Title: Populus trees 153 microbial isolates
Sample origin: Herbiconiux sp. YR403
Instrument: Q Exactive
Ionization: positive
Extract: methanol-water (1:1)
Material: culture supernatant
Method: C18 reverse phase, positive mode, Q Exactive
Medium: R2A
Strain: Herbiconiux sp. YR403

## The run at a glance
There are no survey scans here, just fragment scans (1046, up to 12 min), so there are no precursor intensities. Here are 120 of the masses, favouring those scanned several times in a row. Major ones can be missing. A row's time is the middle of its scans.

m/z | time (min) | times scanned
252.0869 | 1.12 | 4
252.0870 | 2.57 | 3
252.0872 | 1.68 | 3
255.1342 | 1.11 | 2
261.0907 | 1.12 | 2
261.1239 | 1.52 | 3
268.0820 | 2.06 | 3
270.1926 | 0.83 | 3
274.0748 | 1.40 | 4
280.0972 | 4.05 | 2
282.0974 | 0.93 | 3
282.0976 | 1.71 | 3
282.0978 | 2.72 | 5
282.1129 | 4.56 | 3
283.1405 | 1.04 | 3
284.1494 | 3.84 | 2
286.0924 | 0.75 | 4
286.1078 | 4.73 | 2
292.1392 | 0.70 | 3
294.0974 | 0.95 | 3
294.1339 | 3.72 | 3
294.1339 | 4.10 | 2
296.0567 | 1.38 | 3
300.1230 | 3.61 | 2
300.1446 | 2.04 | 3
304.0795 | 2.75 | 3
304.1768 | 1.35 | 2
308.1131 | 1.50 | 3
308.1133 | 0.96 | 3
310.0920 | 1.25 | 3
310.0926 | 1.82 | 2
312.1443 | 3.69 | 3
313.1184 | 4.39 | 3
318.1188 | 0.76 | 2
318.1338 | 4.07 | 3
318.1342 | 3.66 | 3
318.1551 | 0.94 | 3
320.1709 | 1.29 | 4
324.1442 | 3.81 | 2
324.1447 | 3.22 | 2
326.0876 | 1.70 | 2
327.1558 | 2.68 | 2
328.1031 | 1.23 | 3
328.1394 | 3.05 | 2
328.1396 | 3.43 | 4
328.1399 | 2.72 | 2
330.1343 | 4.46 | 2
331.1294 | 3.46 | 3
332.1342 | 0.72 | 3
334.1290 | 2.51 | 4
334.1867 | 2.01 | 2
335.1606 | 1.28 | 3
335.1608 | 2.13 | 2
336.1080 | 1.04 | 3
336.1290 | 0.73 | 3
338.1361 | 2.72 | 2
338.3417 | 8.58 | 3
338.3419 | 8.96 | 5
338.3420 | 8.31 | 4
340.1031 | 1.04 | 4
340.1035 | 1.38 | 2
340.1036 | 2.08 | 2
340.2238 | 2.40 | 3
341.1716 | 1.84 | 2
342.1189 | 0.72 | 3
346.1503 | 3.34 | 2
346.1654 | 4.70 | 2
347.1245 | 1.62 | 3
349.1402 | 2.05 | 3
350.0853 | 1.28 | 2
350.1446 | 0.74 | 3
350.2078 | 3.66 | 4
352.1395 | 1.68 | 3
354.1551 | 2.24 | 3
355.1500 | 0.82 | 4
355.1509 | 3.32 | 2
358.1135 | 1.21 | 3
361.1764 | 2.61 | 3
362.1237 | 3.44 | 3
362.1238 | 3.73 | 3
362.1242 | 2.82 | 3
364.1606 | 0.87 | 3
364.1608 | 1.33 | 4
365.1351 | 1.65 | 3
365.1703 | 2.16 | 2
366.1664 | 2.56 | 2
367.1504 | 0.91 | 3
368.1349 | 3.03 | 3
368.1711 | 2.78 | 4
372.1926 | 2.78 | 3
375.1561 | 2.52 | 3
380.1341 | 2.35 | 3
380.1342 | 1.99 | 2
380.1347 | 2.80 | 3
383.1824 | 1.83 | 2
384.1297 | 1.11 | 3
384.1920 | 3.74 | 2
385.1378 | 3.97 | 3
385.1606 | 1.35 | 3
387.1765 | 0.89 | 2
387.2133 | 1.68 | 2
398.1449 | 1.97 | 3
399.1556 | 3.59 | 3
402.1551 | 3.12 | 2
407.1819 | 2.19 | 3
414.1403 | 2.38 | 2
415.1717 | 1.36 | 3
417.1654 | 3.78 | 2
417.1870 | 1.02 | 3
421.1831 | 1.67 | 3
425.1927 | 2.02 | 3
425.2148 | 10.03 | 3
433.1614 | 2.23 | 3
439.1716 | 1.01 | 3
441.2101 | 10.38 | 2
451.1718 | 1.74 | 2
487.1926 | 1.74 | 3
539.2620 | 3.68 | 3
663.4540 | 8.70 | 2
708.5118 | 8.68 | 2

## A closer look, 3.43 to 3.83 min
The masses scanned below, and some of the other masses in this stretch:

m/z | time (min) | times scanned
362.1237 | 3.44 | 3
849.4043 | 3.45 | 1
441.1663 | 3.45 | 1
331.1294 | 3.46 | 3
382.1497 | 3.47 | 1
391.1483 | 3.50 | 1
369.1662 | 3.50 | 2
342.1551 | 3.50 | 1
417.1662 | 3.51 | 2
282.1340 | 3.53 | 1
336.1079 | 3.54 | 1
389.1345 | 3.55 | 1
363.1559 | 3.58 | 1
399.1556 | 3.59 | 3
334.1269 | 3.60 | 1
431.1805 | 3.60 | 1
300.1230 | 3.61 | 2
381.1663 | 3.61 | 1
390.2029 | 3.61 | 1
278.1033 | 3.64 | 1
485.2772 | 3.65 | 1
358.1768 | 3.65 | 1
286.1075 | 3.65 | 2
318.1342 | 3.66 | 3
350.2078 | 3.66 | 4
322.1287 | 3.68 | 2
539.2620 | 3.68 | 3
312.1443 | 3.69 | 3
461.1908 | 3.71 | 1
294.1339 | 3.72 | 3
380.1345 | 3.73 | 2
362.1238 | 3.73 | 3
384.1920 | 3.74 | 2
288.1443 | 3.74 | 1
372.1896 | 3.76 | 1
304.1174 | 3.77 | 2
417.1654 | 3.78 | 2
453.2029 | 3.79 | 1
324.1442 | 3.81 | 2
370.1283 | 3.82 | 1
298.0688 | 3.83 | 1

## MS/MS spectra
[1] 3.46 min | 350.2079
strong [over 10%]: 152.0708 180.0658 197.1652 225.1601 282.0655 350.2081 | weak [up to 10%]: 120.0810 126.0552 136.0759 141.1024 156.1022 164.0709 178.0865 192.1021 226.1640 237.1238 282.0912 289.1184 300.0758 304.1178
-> Ion formula probably C18H28N3O4+.
Assigned peaks: m/z 120.0810 C8H10N+; m/z 136.0759 C8H10NO+; m/z 141.1024 C7H13N2O+; m/z 152.0708 C8H10NO2+ (loss of C10H18N2O2); m/z 156.1022 C8H14NO2+ (loss of C10H14N2O2); m/z 164.0709 C9H10NO2+ (loss of C9H18N2O2); m/z 178.0865 C10H12NO2+ (loss of C8H16N2O2); m/z 180.0658 C9H10NO3+ (loss of C9H18N2O); m/z 192.1021 C11H14NO2+ (loss of C7H14N2O2); m/z 197.1652 C11H21N2O+ (loss of C7H7NO3); m/z 225.1601 C12H21N2O2+ (loss of C6H7NO2); m/z 237.1238 C12H17N2O3+ (loss of C6H11NO); m/z 350.2081 C18H28N3O4+ (precursor)

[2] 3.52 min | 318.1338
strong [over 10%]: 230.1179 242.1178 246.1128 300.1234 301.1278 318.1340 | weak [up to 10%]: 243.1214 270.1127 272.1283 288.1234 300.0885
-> Composition C17H20NO5+; not identified further.
Assigned peaks: m/z 230.1179 C14H16NO2+ (loss of C3H4O3); m/z 242.1178 C15H16NO2+ (loss of C2H4O3); m/z 246.1128 C14H16NO3+ (loss of C3H4O2); m/z 270.1127 C16H16NO3+ (loss of CH4O2); m/z 272.1283 C16H18NO3+ (loss of CH2O2); m/z 288.1234 C16H18NO4+ (loss of CH2O); m/z 300.1234 C17H18NO4+ (loss of H2O); m/z 318.1340 C17H20NO5+ (precursor)

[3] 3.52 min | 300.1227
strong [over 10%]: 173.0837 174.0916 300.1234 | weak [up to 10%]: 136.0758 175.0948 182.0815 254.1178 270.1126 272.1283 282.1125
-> Composition C17H18NO4+; not identified further.
Assigned peaks: m/z 136.0758 C8H10NO+ (loss of C9H8O3); m/z 173.0837 C11H11NO+•; m/z 174.0916 C11H12NO+ (loss of C6H6O3); m/z 182.0815 C9H12NO3+ (loss of C8H6O); m/z 254.1178 C16H16NO2+ (loss of CH2O2); m/z 270.1126 C16H16NO3+ (loss of CH2O); m/z 272.1283 C16H18NO3+ (loss of CO); m/z 282.1125 C17H16NO3+ (loss of H2O); m/z 300.1234 C17H18NO4+ (precursor)

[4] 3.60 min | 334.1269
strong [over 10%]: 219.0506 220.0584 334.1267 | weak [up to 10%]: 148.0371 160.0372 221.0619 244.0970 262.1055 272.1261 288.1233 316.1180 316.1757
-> C15H21NNaO6+; most likely C15H21NO6 as [M+Na]+. No structure assigned. Class: Carboxylic acids and derivatives.
Assigned peaks: m/z 148.0371 C6H7NNaO2+ (loss of C9H14O4); m/z 160.0372 C7H7NNaO2+ (loss of C8H14O4); m/z 219.0506 C9H10NNaO4+•; m/z 220.0584 C9H11NNaO4+ (loss of C6H10O2); m/z 244.0970 C14H14NO3+; m/z 262.1055 C12H17NNaO4+ (loss of C3H4O2); m/z 272.1261 C14H19NNaO3+ (loss of CH2O3); m/z 334.1267 C15H21NNaO6+ (precursor)

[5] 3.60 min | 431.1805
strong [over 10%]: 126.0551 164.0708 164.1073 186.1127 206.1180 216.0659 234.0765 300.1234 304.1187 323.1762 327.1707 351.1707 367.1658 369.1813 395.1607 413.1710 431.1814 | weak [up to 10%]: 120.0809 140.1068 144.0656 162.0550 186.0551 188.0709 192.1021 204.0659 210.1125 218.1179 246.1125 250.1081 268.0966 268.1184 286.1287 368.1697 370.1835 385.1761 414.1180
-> Ion formula probably C22H27N2O7+.
Assigned peaks: m/z 120.0809 C8H10N+; m/z 140.1068 C8H14NO+; m/z 144.0656 C6H10NO3+; m/z 162.0550 C9H8NO2+; m/z 164.0708 C9H10NO2+; m/z 164.1073 C10H14NO+; m/z 186.0551 C11H8NO2+; m/z 186.1127 C9H16NO3+; m/z 188.0709 C11H10NO2+; m/z 192.1021 C11H14NO2+; m/z 204.0659 C11H10NO3+; m/z 206.1180 C12H16NO2+; m/z 210.1125 C11H16NO3+; m/z 216.0659 C12H10NO3+; m/z 218.1179 C13H16NO2+; m/z 234.0765 C12H12NO4+ (loss of C10H15NO3); m/z 246.1125 C14H16NO3+ (loss of C8H11NO4); m/z 250.1081 C13H16NO4+ (loss of C9H11NO3); m/z 268.0966 C16H14NO3+ (loss of C6H13NO4); m/z 268.1184 C13H18NO5+ (loss of C9H9NO2); m/z 286.1287 C13H20NO6+ (loss of C9H7NO); m/z 300.1234 C17H18NO4+ (loss of C5H9NO3); m/z 304.1187 C16H18NO5+ (loss of C6H9NO2); m/z 323.1762 C20H23N2O2+ (loss of C2H4O5); m/z 327.1707 C19H23N2O3+ (loss of C3H4O4); m/z 351.1707 C21H23N2O3+ (loss of CH4O4); m/z 367.1658 C21H23N2O4+ (loss of CH2O2 + H2O); m/z 369.1813 C21H25N2O4+ (loss of CH2O3); m/z 385.1761 C21H25N2O5+ (loss of CH2O2); m/z 395.1607 C22H23N2O5+ (loss of 2 H2O); m/z 413.1710 C22H25N2O6+ (loss of H2O); m/z 431.1814 C22H27N2O7+ (precursor)

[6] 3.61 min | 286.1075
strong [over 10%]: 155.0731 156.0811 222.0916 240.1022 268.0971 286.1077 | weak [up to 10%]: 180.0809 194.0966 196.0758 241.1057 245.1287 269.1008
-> Composition C16H16NO4+; not identified further.
Assigned peaks: m/z 155.0731 C11H9N+•; m/z 156.0811 C11H10N+ (loss of C5H6O4); m/z 180.0809 C13H10N+ (loss of C3H6O4); m/z 194.0966 C14H12N+ (loss of C2H4O4); m/z 196.0758 C13H10NO+ (loss of C3H6O3); m/z 222.0916 C15H12NO+ (loss of CH2O2 + H2O); m/z 240.1022 C15H14NO2+ (loss of CH2O2); m/z 268.0971 C16H14NO3+ (loss of H2O); m/z 286.1077 C16H16NO4+ (precursor)

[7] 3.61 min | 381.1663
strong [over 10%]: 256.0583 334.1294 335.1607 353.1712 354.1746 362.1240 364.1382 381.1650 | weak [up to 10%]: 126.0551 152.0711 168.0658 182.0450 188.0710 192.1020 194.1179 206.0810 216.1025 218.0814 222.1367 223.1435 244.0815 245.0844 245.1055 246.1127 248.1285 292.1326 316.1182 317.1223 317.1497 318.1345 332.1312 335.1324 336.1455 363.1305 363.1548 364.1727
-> Ion formula probably C18H25N2O7+.
Assigned peaks: m/z 152.0711 C8H10NO2+; m/z 168.0658 C8H10NO3+; m/z 182.0450 C8H8NO4+ (loss of C10H17NO3); m/z 188.0710 C11H10NO2+ (loss of C7H15NO5); m/z 192.1020 C11H14NO2+ (loss of C7H11NO5); m/z 194.1179 C11H16NO2+ (loss of C7H9NO5); m/z 206.0810 C11H12NO3+ (loss of C7H13NO4); m/z 216.1025 C13H14NO2+ (loss of C5H11NO5); m/z 218.0814 C12H12NO3+ (loss of C6H13NO4); m/z 223.1435 C12H19N2O2+ (loss of C6H6O5); m/z 244.0815 C10H14NO6+ (loss of C8H11NO); m/z 246.1127 C14H16NO3+ (loss of C4H9NO4); m/z 248.1285 C14H18NO3+ (loss of C4H7NO4); m/z 256.0583 C11H12O7+•; m/z 316.1182 C17H18NO5+; m/z 317.1497 C17H21N2O4+ (loss of CH2O2 + H2O); m/z 318.1345 C17H20NO5+ (loss of CH5NO2); m/z 334.1294 C17H20NO6+ (loss of CH5NO); m/z 335.1607 C17H23N2O5+ (loss of CH2O2); m/z 336.1455 C17H22NO6+ (loss of CH3NO); m/z 353.1712 C17H25N2O6+ (loss of CO); m/z 363.1548 C18H23N2O6+ (loss of H2O); m/z 364.1382 C18H22NO7+ (loss of NH3); m/z 381.1650 C18H25N2O7+ (precursor)

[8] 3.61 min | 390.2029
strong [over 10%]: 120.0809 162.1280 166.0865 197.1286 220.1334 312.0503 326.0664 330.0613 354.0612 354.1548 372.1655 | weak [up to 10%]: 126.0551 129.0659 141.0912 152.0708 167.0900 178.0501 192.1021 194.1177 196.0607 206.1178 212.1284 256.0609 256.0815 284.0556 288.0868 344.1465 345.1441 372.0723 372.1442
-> C20H28N3O5+; most likely C20H27N3O5 as [M+H]+. No structure assigned.
Assigned peaks: m/z 120.0809 C8H10N+; m/z 129.0659 C5H9N2O2+; m/z 141.0912 C8H13O2+; m/z 152.0708 C8H10NO2+; m/z 162.1280 C11H16N+; m/z 166.0865 C9H12NO2+; m/z 178.0501 C9H8NO3+; m/z 192.1021 C11H14NO2+ (loss of C9H14N2O3); m/z 194.1177 C11H16NO2+ (loss of C9H12N2O3); m/z 196.0607 C9H10NO4+ (loss of C11H18N2O); m/z 197.1286 C10H17N2O2+ (loss of C10H11NO3); m/z 206.1178 C12H16NO2+ (loss of C8H12N2O3); m/z 212.1284 C11H18NO3+ (loss of C9H10N2O2); m/z 220.1334 C13H18NO2+ (loss of C7H10N2O3); m/z 288.0868 C15H14NO5+ (loss of C5H14N2); m/z 345.1441 C18H21N2O5+ (loss of C2H7N)

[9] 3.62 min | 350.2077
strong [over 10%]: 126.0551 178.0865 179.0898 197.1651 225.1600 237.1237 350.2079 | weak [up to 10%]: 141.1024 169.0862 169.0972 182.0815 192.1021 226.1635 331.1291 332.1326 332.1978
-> C18H28N3O4+; most likely C18H27N3O4 as [M+H]+. No structure assigned.
Assigned peaks: m/z 141.1024 C7H13N2O+; m/z 169.0862 C9H13O3+ (loss of C9H15N3O); m/z 169.0972 C8H13N2O2+ (loss of C10H15NO2); m/z 178.0865 C10H12NO2+ (loss of C8H16N2O2); m/z 182.0815 C9H12NO3+ (loss of C9H16N2O); m/z 192.1021 C11H14NO2+ (loss of C7H14N2O2); m/z 197.1651 C11H21N2O+ (loss of C7H7NO3); m/z 225.1600 C12H21N2O2+ (loss of C6H7NO2); m/z 237.1237 C12H17N2O3+ (loss of C6H11NO); m/z 332.1978 C18H26N3O3+ (loss of H2O); m/z 350.2079 C18H28N3O4+ (precursor)

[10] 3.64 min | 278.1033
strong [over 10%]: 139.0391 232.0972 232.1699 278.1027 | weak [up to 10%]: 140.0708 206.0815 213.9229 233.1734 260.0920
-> Ion formula probably C14H16NO5+. Possibly formed in the source. Much of the strong signal is not assigned to this ion.

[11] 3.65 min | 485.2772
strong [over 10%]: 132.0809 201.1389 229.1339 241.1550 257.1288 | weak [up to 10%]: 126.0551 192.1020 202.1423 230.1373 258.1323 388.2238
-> C26H37N4O5+; most likely C26H36N4O5 as [M+H]+. No structure assigned. Class: Carboxylic acids and derivatives.
Assigned peaks: m/z 132.0809 C9H10N+; m/z 192.1020 C11H14NO2+; m/z 201.1389 C13H17N2+; m/z 229.1339 C14H17N2O+; m/z 241.1550 C12H21N2O3+; m/z 257.1288 C15H17N2O2+; m/z 388.2238 C21H30N3O4+ (loss of C5H7NO)

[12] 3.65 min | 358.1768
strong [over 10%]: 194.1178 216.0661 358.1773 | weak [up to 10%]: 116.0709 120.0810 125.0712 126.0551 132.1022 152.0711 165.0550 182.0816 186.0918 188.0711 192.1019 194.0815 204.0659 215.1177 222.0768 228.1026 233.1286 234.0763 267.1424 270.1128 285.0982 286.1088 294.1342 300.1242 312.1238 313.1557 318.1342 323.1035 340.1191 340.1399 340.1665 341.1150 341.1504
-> Ion formula probably C19H24N3O4+.
Assigned peaks: m/z 116.0709 C5H10NO2+; m/z 120.0810 C8H10N+; m/z 125.0712 C6H9N2O+; m/z 132.1022 C6H14NO2+; m/z 152.0711 C8H10NO2+; m/z 165.0550 C9H9O3+ (loss of C10H15N3O); m/z 182.0816 C9H12NO3+ (loss of C10H12N2O); m/z 186.0918 C12H12NO+ (loss of C7H12N2O3); m/z 188.0711 C11H10NO2+ (loss of C8H14N2O2); m/z 192.1019 C11H14NO2+ (loss of C8H10N2O2); m/z 194.0815 C10H12NO3+ (loss of C9H12N2O); m/z 194.1178 C11H16NO2+ (loss of C8H8N2O2); m/z 204.0659 C11H10NO3+ (loss of C8H14N2O); m/z 215.1177 C13H15N2O+ (loss of C6H9NO3); m/z 216.0661 C12H10NO3+ (loss of C7H14N2O); m/z 222.0768 C11H12NO4+ (loss of C8H12N2); m/z 228.1026 C14H14NO2+ (loss of C5H10N2O2); m/z 233.1286 C13H17N2O2+ (loss of C6H7NO2); m/z 234.0763 C12H12NO4+ (loss of C7H12N2); m/z 270.1128 C16H16NO3+ (loss of C3H8N2O); m/z 286.1088 C16H16NO4+ (loss of C3H8N2); m/z 300.1242 C17H18NO4+ (loss of C2H6N2); m/z 312.1238 C18H18NO4+ (loss of CH6N2); m/z 313.1557 C18H21N2O3+ (loss of CH3NO); m/z 340.1665 C19H22N3O3+ (loss of H2O); m/z 341.1504 C19H21N2O4+ (loss of NH3); m/z 358.1773 C19H24N3O4+ (precursor)

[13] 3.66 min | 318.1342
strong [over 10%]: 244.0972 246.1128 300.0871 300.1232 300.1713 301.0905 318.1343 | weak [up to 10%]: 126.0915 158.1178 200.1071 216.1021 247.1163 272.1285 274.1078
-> Ion formula probably C17H20NO5+.

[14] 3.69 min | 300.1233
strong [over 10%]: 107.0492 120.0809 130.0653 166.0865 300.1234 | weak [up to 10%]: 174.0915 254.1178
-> Composition C17H18NO4+; not identified further. Class: Carboxylic acids and derivatives.
Assigned peaks: m/z 107.0492 C7H7O+ (loss of C10H11NO3); m/z 120.0809 C8H10N+ (loss of C9H8O4); m/z 130.0653 C9H8N+ (loss of C8H10O4); m/z 166.0865 C9H12NO2+ (loss of C8H6O2); m/z 174.0915 C11H12NO+ (loss of C6H6O3); m/z 254.1178 C16H16NO2+ (loss of CH2O2); m/z 300.1234 C17H18NO4+ (precursor)

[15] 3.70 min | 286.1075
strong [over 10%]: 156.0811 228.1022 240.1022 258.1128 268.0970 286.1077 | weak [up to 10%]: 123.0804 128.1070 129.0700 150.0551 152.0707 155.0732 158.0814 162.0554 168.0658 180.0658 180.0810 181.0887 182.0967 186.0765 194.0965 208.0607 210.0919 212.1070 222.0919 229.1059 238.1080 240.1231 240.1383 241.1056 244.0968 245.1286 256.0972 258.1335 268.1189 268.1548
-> Composition C16H16NO4+; not identified further.
Assigned peaks: m/z 123.0804 C8H11O+ (loss of C8H5NO3); m/z 129.0700 C10H9+ (loss of C6H7NO4); m/z 150.0551 C8H8NO2+ (loss of C8H8O2); m/z 152.0707 C8H10NO2+ (loss of C8H6O2); m/z 156.0811 C11H10N+ (loss of C5H6O4); m/z 162.0554 C9H8NO2+ (loss of C7H8O2); m/z 168.0658 C8H10NO3+ (loss of C8H6O); m/z 180.0658 C9H10NO3+ (loss of C7H6O); m/z 180.0810 C13H10N+ (loss of C3H6O4); m/z 182.0967 C13H12N+ (loss of C3H4O4); m/z 186.0765 C8H12NO4+ (loss of C8H4); m/z 194.0965 C14H12N+ (loss of C2H4O4); m/z 208.0607 C10H10NO4+ (loss of C6H6); m/z 210.0919 C14H12NO+ (loss of C2H4O3); m/z 212.1070 C14H14NO+ (loss of C2H2O3); m/z 222.0919 C15H12NO+ (loss of CH2O2 + H2O); m/z 228.1022 C14H14NO2+ (loss of C2H2O2); m/z 240.1022 C15H14NO2+ (loss of CH2O2); m/z 244.0968 C14H14NO3+ (loss of C2H2O); m/z 256.0972 C15H14NO3+ (loss of CH2O); m/z 258.1128 C15H16NO3+ (loss of CO); m/z 268.0970 C16H14NO3+ (loss of H2O); m/z 286.1077 C16H16NO4+ (precursor)

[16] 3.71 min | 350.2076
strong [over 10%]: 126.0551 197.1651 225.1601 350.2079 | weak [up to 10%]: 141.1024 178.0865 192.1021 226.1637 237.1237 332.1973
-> C18H28N3O4+; most likely C18H27N3O4 as [M+H]+. No structure assigned.
Assigned peaks: m/z 141.1024 C7H13N2O+; m/z 178.0865 C10H12NO2+ (loss of C8H16N2O2); m/z 192.1021 C11H14NO2+ (loss of C7H14N2O2); m/z 197.1651 C11H21N2O+ (loss of C7H7NO3); m/z 225.1601 C12H21N2O2+ (loss of C6H7NO2); m/z 237.1237 C12H17N2O3+ (loss of C6H11NO); m/z 332.1973 C18H26N3O3+ (loss of H2O); m/z 350.2079 C18H28N3O4+ (precursor)

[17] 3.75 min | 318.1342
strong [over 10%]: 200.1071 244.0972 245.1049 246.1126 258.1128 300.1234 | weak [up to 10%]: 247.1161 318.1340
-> C17H20NO5+; most likely C17H19NO5 as [M+H]+. No structure assigned.
Assigned peaks: m/z 200.1071 C13H14NO+ (loss of C4H6O4); m/z 244.0972 C14H14NO3+ (loss of C3H6O2); m/z 245.1049 C14H15NO3+•; m/z 246.1126 C14H16NO3+ (loss of C3H4O2); m/z 258.1128 C15H16NO3+ (loss of C2H4O2); m/z 300.1234 C17H18NO4+ (loss of H2O); m/z 318.1340 C17H20NO5+ (precursor)

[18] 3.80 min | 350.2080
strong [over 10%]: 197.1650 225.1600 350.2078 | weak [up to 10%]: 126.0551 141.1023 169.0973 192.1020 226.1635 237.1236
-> C18H28N3O4+; most likely C18H27N3O4 as [M+H]+. No structure assigned.
Assigned peaks: m/z 141.1023 C7H13N2O+; m/z 169.0973 C8H13N2O2+ (loss of C10H15NO2); m/z 192.1020 C11H14NO2+ (loss of C7H14N2O2); m/z 197.1650 C11H21N2O+ (loss of C7H7NO3); m/z 225.1600 C12H21N2O2+ (loss of C6H7NO2); m/z 237.1236 C12H17N2O3+ (loss of C6H11NO); m/z 350.2078 C18H28N3O4+ (precursor)

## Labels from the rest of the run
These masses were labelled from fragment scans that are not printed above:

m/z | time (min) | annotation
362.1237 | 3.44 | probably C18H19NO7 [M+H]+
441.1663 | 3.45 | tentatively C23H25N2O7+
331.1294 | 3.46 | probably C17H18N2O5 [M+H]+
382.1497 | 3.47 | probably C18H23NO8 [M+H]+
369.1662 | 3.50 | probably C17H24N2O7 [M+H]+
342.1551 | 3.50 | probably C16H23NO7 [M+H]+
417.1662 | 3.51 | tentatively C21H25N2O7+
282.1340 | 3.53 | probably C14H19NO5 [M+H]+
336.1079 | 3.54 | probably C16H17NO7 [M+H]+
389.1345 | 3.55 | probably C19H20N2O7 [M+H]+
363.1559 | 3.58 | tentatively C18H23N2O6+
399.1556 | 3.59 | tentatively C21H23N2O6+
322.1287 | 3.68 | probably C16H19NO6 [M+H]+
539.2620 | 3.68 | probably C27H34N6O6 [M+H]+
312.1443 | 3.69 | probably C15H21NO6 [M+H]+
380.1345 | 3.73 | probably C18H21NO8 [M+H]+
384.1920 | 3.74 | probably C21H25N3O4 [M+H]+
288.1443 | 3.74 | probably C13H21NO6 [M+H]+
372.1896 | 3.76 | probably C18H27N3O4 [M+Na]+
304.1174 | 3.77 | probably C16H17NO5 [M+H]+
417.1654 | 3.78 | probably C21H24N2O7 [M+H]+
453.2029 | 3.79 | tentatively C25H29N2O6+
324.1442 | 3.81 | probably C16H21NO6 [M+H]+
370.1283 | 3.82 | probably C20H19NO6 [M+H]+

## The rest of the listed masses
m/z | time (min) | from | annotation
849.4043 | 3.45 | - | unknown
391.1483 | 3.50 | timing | probably [M+Na]+ of the molecule that gives 369.1662 (C17H24N2O7)
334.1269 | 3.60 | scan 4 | probably C15H21NO6 [M+Na]+
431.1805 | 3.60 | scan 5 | tentatively C22H27N2O7+
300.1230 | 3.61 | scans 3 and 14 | C17H18NO4+
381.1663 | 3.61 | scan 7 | tentatively C18H25N2O7+
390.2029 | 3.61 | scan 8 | probably C20H27N3O5 [M+H]+
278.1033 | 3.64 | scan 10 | tentatively C14H16NO5+ (the spectrum may be mixed)
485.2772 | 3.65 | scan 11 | probably C26H36N4O5 [M+H]+
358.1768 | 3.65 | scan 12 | tentatively C19H24N3O4+
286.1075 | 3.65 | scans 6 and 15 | C16H16NO4+
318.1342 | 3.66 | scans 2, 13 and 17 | probably C17H19NO5 [M+H]+
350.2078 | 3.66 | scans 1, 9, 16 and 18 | probably C18H27N3O4 [M+H]+
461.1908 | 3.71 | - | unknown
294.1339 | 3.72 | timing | probably [M+H-H2O]+ of the molecule that gives 312.1443 (C15H21NO6)
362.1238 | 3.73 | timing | probably [M+H-H2O]+ of the molecule that gives 380.1345 (C18H21NO8)
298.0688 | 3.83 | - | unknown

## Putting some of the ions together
- At 3.50 min, 2 masses probably come from one molecule, C17H24N2O7: 369.1662 [M+H]+ and 391.1483 [M+Na]+.
- At 3.69 min, 2 masses probably come from one molecule, C15H21NO6: 312.1443 [M+H]+ and 294.1339 [M+H-H2O]+.
- At 3.73 min, 2 masses probably come from one molecule, C18H21NO8: 380.1345 [M+H]+ and 362.1238 [M+H-H2O]+.